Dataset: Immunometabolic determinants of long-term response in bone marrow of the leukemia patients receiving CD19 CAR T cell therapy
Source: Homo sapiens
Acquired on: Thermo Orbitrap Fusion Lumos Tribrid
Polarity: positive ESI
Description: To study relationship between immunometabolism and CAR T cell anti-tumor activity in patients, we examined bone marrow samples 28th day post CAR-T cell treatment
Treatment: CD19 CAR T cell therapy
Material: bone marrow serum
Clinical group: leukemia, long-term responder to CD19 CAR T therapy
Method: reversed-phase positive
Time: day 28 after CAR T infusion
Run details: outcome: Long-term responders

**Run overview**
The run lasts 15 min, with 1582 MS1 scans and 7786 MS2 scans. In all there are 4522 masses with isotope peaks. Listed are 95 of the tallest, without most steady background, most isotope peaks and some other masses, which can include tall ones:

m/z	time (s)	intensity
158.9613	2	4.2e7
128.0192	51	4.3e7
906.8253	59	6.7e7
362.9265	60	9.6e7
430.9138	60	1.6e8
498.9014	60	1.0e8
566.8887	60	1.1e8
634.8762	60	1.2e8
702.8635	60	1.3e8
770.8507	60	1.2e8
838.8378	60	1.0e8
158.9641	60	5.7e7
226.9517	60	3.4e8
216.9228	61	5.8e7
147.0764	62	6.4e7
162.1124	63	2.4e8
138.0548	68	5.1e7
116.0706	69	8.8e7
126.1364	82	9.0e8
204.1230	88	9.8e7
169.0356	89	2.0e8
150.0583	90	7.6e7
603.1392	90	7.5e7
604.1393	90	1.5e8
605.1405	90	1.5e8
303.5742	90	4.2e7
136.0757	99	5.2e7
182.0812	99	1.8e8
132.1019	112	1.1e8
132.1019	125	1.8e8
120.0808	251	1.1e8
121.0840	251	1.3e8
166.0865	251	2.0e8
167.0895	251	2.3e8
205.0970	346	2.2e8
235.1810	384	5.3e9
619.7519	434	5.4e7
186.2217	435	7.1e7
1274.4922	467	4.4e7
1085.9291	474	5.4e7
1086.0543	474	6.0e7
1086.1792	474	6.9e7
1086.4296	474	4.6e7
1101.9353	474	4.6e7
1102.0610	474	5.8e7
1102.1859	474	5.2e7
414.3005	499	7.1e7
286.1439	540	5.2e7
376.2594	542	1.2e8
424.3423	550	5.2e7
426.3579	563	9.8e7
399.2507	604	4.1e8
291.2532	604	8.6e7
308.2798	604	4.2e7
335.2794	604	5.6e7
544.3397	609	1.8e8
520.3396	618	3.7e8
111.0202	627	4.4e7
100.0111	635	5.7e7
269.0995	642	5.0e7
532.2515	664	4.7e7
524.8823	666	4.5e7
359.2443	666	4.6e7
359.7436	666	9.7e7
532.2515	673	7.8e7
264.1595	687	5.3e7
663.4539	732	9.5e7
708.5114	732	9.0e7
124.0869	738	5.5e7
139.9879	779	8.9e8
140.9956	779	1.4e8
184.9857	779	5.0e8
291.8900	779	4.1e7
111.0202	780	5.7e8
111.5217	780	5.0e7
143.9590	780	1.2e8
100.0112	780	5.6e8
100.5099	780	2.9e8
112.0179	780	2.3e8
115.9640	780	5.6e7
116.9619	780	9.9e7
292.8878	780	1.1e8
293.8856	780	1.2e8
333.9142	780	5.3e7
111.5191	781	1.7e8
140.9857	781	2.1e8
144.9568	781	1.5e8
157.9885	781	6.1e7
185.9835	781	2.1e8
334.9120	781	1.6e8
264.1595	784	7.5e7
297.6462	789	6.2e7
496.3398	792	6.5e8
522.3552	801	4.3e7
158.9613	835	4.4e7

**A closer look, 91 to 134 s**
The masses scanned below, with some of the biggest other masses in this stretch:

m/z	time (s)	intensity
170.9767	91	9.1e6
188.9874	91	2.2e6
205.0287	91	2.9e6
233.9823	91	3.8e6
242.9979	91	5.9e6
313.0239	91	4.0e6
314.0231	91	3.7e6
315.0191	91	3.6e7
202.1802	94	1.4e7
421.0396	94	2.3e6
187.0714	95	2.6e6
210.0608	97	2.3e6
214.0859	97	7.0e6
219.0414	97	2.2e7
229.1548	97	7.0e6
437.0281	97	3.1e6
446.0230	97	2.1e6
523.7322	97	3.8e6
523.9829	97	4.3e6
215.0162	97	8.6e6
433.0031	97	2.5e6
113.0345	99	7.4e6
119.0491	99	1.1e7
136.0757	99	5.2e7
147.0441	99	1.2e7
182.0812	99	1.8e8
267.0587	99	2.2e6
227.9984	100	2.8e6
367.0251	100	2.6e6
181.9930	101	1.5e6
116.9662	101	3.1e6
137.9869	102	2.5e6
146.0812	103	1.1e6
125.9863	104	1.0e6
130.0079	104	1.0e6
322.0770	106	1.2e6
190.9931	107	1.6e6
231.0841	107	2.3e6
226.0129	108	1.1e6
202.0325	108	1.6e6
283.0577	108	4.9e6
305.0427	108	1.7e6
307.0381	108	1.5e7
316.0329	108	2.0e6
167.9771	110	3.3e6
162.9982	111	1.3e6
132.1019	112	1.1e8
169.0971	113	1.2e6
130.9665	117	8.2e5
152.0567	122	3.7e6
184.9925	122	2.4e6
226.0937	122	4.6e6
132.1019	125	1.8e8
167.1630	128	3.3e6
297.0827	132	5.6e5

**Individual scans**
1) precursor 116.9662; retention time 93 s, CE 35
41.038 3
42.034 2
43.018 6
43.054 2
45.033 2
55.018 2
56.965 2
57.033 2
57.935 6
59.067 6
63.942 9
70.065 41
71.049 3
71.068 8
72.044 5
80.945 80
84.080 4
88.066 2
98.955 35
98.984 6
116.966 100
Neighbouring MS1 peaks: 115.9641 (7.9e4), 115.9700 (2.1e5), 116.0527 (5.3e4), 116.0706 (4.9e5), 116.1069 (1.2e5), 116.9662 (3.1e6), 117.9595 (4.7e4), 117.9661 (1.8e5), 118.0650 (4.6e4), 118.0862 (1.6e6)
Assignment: Reads as inorganic or metal-containing ion. (p = 0.80)

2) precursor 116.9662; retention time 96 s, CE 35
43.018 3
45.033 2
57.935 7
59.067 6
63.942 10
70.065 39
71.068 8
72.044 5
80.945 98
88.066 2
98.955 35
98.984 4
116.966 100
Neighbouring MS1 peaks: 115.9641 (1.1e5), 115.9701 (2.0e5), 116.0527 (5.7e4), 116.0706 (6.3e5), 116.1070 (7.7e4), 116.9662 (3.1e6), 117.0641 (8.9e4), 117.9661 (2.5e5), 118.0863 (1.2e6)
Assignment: Reads as inorganic or metal-containing ion. (p = 0.80)

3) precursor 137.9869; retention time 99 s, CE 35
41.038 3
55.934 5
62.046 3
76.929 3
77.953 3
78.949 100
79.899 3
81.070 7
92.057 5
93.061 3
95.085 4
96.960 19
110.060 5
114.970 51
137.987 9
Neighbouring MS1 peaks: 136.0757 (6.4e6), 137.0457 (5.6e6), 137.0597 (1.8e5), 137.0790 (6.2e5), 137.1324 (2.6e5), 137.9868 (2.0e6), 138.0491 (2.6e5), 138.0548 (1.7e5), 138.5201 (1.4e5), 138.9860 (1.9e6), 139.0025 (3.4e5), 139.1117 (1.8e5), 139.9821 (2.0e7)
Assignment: Reads as inorganic or metal-containing ion. This scan alone may not settle the call. (p = 0.78)

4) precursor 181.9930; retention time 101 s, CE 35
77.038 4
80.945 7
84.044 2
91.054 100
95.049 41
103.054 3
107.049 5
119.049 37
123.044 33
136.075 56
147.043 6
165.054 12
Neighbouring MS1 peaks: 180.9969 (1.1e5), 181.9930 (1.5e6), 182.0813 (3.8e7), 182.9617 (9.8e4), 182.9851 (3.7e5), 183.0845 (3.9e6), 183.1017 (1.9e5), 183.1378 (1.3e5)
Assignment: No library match. Formula: undetermined. The spectrum may be mixed.

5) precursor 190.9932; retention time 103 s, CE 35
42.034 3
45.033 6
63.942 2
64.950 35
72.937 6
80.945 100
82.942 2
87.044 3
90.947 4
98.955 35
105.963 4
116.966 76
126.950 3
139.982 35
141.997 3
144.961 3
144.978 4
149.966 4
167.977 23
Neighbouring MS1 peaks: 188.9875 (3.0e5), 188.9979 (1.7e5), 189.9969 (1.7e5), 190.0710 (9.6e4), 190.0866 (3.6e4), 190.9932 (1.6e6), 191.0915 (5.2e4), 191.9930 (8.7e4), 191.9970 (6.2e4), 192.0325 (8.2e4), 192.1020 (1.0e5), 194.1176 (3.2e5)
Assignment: Reads as inorganic or metal-containing ion. (p = 0.80)

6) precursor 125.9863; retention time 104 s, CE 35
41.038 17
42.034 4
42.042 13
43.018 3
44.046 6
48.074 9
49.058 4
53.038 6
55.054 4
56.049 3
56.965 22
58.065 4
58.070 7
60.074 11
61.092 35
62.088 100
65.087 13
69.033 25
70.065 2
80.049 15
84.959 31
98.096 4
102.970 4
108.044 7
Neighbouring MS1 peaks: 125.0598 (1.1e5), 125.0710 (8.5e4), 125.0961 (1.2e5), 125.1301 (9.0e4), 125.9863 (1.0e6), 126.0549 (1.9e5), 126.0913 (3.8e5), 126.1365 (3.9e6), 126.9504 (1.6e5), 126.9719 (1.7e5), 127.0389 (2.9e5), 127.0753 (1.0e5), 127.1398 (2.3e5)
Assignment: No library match. Formula: undetermined. The spectrum may be mixed.

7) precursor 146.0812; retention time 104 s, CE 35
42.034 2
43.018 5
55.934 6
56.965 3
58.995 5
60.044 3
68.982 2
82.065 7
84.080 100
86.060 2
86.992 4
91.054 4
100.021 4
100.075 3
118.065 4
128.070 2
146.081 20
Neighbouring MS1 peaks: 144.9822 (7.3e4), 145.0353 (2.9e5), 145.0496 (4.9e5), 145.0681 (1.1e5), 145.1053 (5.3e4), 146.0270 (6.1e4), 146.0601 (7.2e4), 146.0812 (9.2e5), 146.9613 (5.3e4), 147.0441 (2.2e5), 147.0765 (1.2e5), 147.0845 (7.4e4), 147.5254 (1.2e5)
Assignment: Ion C6H12NO3+, likely [M+H]+ of C6H11NO3; structure open. (p = 0.80).
Peak assignments: 43.018 C2H3O+; 82.065 C5H8N+ (loss of CH2O2 + H2O); 84.080 C5H10N+ (loss of CH2O3); 146.081 C6H12NO3+ precursor

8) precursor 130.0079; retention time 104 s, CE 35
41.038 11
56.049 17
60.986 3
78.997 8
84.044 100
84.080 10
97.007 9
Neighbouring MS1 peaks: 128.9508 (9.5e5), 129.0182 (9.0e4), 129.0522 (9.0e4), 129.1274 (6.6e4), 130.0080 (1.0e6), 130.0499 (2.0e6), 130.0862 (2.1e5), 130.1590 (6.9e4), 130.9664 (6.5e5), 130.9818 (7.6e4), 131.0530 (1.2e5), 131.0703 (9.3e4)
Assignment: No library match. Formula: undetermined. The spectrum may be mixed.

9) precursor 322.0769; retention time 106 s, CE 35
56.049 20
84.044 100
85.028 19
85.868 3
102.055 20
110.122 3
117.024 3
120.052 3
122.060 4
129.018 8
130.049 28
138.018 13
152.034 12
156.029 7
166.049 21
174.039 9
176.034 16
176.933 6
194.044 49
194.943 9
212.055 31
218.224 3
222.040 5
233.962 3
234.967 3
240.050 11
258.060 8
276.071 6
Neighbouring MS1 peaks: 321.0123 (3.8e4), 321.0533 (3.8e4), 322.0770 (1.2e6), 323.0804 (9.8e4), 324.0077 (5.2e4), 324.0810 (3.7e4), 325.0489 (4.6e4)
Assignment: Ion C11H16NO10+, likely [M+H]+ of C11H15NO10; structure open. (p = 0.97). Likely class: Carboxylic acids and derivatives.
Peak assignments: 56.049 C3H6N+; 84.044 C4H6NO+; 85.028 C4H5O2+; 102.055 C4H8NO2+; 122.060 C7H8NO+; 129.018 C5H5O4+; 130.049 C5H8NO3+; 138.018 C6H4NO3+; 152.034 C7H6NO3+; 156.029 C6H6NO4+; 166.049 C8H8NO3+; 174.039 C6H8NO5+; 176.034 C9H6NO3+; 194.044 C9H8NO4+; 212.055 C9H10NO5+; 222.040 C10H8NO5+; 240.050 C10H10NO6+; 258.060 C10H12NO7+ (loss of CH2O2 + H2O); 276.071 C10H14NO8+ (loss of CH2O2)

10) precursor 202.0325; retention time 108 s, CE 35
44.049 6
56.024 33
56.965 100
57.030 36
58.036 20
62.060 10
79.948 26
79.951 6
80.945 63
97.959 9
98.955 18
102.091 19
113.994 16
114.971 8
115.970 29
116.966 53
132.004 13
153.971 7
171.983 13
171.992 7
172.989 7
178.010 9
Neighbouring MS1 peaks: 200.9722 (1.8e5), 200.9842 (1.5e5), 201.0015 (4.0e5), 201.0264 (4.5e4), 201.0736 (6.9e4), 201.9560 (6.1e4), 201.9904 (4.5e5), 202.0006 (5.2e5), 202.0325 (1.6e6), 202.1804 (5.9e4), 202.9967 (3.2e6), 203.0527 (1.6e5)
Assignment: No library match. Formula: undetermined. Low-mass fragments fit 62.060 C2H8NO+, 44.049 C2H6N+.

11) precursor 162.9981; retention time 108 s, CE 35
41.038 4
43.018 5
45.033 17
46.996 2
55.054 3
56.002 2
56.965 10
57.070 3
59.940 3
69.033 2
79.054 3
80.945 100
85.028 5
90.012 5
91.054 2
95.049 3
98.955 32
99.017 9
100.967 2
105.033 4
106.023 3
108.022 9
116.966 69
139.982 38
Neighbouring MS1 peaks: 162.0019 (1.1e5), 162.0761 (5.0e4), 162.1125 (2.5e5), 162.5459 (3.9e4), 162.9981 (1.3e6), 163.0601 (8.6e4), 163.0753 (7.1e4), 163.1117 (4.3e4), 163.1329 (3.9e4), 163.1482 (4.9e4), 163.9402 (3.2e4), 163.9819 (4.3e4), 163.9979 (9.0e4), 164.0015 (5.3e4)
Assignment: Reads as inorganic or metal-containing ion. (p = 0.80)

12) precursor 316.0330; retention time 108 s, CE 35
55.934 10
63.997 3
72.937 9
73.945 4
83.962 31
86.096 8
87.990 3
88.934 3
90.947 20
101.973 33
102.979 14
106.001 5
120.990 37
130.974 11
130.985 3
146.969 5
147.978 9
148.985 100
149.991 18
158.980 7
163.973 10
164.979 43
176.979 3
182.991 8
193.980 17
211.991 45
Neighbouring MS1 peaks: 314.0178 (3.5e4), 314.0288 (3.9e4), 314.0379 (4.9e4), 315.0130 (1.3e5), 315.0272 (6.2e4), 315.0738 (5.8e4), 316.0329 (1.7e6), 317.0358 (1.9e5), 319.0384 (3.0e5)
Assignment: Reads as inorganic or metal-containing ion. (p = 0.80)

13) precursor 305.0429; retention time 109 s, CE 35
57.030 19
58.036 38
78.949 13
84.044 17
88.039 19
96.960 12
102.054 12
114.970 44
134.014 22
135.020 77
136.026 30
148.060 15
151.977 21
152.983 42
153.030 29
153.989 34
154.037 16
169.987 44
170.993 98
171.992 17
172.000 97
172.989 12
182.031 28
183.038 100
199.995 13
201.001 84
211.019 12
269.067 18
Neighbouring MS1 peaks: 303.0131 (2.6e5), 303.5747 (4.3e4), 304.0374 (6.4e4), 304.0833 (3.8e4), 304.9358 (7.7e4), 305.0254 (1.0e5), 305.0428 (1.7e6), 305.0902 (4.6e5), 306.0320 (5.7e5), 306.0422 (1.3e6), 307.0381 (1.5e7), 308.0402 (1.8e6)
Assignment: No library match. Formula: undetermined. Low-mass fragments fit 148.060 C5H10NO4+, 102.054 C4H8NO2+, 88.039 C3H6NO2+, 84.044 C4H6NO+. Often a marker: 84.044 (glutamate or glutamine fragment); isomers are possible.

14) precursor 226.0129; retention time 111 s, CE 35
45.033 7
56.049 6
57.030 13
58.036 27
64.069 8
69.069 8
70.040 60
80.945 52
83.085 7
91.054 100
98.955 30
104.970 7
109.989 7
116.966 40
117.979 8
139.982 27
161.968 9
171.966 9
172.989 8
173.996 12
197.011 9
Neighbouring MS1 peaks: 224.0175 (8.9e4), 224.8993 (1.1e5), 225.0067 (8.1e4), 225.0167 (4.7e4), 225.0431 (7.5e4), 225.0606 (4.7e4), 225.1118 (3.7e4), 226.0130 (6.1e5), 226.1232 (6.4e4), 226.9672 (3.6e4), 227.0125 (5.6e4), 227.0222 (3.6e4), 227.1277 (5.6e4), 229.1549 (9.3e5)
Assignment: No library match. Formula: undetermined. Low-mass fragments fit 70.040 C2H4N3+, 56.049 C3H6N+, 45.033 C2H5O+.

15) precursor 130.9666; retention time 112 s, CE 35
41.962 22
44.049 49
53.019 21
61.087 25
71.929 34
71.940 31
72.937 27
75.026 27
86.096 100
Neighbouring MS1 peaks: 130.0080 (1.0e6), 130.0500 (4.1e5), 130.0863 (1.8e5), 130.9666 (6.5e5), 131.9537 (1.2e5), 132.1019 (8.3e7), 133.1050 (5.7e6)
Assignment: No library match. Formula: undetermined.

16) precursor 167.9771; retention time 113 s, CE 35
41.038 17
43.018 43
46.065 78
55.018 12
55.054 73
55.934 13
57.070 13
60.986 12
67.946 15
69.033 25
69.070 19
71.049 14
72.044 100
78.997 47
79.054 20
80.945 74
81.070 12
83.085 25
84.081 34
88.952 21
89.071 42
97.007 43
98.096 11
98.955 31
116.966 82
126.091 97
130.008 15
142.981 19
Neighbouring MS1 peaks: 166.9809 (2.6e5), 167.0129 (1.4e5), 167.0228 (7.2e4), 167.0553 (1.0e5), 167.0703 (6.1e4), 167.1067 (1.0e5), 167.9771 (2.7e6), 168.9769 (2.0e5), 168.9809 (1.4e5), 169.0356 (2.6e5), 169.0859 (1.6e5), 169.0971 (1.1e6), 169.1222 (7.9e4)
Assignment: Reads as inorganic or metal-containing ion. This scan alone may not settle the call. (p = 0.78)

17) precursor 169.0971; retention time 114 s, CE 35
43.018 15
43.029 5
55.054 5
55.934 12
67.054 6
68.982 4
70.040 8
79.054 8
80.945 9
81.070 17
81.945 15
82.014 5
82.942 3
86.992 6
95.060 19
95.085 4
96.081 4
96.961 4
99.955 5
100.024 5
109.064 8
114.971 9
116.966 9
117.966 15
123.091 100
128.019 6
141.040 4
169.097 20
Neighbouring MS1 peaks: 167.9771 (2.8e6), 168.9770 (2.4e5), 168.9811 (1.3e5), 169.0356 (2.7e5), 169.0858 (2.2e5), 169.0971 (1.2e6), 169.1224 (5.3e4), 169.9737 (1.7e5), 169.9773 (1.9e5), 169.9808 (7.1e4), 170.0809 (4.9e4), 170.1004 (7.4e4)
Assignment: Ion C8H13N2O2+, likely [M+H]+ of C8H12N2O2; structure open. (p = 0.96).
Peak assignments: 43.018 C2H3O+; 55.054 C4H7+; 67.054 C5H7+; 79.054 C6H7+ (loss of C2H6N2O2); 81.070 C6H9+ (loss of C2H4N2O2); 95.060 C5H7N2+ (loss of C3H6O2); 95.085 C7H11+ (loss of CH2N2O2); 96.081 C6H10N+ (loss of C2H3NO2); 109.064 C7H9O+ (loss of CH4N2O); 123.091 C7H11N2+ (loss of CH2O2); 169.097 C8H13N2O2+ precursor

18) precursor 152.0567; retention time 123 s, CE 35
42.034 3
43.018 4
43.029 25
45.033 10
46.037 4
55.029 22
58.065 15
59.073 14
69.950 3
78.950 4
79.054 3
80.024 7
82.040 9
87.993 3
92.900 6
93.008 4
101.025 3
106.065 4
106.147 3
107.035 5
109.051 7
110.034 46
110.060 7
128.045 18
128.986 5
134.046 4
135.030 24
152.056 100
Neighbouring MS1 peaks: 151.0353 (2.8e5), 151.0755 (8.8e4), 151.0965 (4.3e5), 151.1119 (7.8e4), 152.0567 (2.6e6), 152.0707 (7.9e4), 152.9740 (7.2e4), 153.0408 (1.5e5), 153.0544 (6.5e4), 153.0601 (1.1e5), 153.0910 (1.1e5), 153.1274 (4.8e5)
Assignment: The ion is C5H6N5O+. (p = 1.00). Likely class: Imidazopyrimidines. May be an in-source fragment.
Peak assignments: 42.034 C2H4N+; 43.018 C2H3O+; 55.029 C2H3N2+ (loss of C3H3N3O); 80.024 C3H2N3+ (loss of C2H4N2O); 82.040 C3H4N3+ (loss of C2H2N2O); 93.008 C4HN2O+ (loss of CH5N3); 107.035 C4H3N4+ (loss of CH3NO); 109.051 C4H5N4+ (loss of HNCO); 110.034 C4H4N3O+ (loss of CH2N2); 134.046 C5H4N5+ (loss of H2O); 135.030 C5H3N4O+ (loss of NH3); 152.056 C5H6N5O+ precursor

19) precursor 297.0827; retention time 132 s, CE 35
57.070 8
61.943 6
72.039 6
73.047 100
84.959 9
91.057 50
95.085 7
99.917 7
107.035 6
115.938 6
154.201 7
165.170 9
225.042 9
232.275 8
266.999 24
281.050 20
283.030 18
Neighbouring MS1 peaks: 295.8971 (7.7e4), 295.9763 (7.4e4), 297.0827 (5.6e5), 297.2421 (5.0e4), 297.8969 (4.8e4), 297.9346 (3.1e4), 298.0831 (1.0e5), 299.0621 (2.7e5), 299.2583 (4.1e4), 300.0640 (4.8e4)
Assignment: Probably not a sample metabolite as such: iron adduct ion, FeC10H25O4S+. (p = 0.68)

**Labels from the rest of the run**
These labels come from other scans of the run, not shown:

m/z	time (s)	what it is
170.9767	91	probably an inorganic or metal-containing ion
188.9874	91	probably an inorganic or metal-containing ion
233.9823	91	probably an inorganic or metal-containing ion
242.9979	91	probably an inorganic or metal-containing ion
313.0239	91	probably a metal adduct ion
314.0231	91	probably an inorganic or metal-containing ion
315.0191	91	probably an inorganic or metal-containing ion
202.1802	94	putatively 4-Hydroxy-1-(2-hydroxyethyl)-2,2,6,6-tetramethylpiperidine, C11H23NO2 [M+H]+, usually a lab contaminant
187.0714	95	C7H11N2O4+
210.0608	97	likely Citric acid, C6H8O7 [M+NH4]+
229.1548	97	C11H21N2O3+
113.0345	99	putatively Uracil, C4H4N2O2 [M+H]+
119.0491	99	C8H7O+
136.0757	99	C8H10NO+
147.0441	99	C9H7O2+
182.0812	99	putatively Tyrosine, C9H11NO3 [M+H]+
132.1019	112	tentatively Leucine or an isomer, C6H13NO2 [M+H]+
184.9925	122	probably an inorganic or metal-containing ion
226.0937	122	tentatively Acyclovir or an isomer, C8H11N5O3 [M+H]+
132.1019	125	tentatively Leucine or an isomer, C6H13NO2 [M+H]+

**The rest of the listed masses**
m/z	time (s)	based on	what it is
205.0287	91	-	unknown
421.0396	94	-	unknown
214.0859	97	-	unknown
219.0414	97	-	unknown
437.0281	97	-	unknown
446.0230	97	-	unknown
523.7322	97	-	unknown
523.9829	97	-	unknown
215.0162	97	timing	probably [M+Na]+ of the molecule that gives 210.0608 (likely Citric acid)
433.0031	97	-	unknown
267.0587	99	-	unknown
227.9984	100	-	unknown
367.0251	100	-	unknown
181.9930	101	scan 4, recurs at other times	unknown (perhaps background, or a peak's tail)
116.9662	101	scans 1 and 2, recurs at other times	probably an inorganic or metal-containing ion (perhaps background, or a peak's tail)
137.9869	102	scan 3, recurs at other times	probably an inorganic or metal-containing ion (perhaps background, or a peak's tail)
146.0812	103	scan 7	probably C6H11NO3 [M+H]+
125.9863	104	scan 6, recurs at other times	unknown (perhaps background, or a peak's tail)
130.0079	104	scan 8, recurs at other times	unknown (perhaps background, or a peak's tail)
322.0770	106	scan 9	probably C11H15NO10 [M+H]+
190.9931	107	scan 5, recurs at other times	probably an inorganic or metal-containing ion (perhaps background, or a peak's tail)
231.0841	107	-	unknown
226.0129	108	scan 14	unknown
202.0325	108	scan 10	unknown
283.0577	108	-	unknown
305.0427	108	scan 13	unknown
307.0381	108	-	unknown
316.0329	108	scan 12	probably an inorganic or metal-containing ion
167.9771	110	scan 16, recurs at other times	probably an inorganic or metal-containing ion (perhaps background, or a peak's tail)
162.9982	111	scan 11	probably an inorganic or metal-containing ion
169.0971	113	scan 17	probably C8H12N2O2 [M+H]+
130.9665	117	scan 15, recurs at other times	unknown (perhaps background, or a peak's tail)
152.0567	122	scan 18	C5H6N5O+
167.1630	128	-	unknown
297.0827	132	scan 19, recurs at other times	probably an iron adduct ion (perhaps background, or a peak's tail)

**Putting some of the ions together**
- At 97 s, 2 masses probably come from one molecule, likely Citric acid (C6H8O7): 210.0608 [M+NH4]+ and 215.0162 [M+Na]+.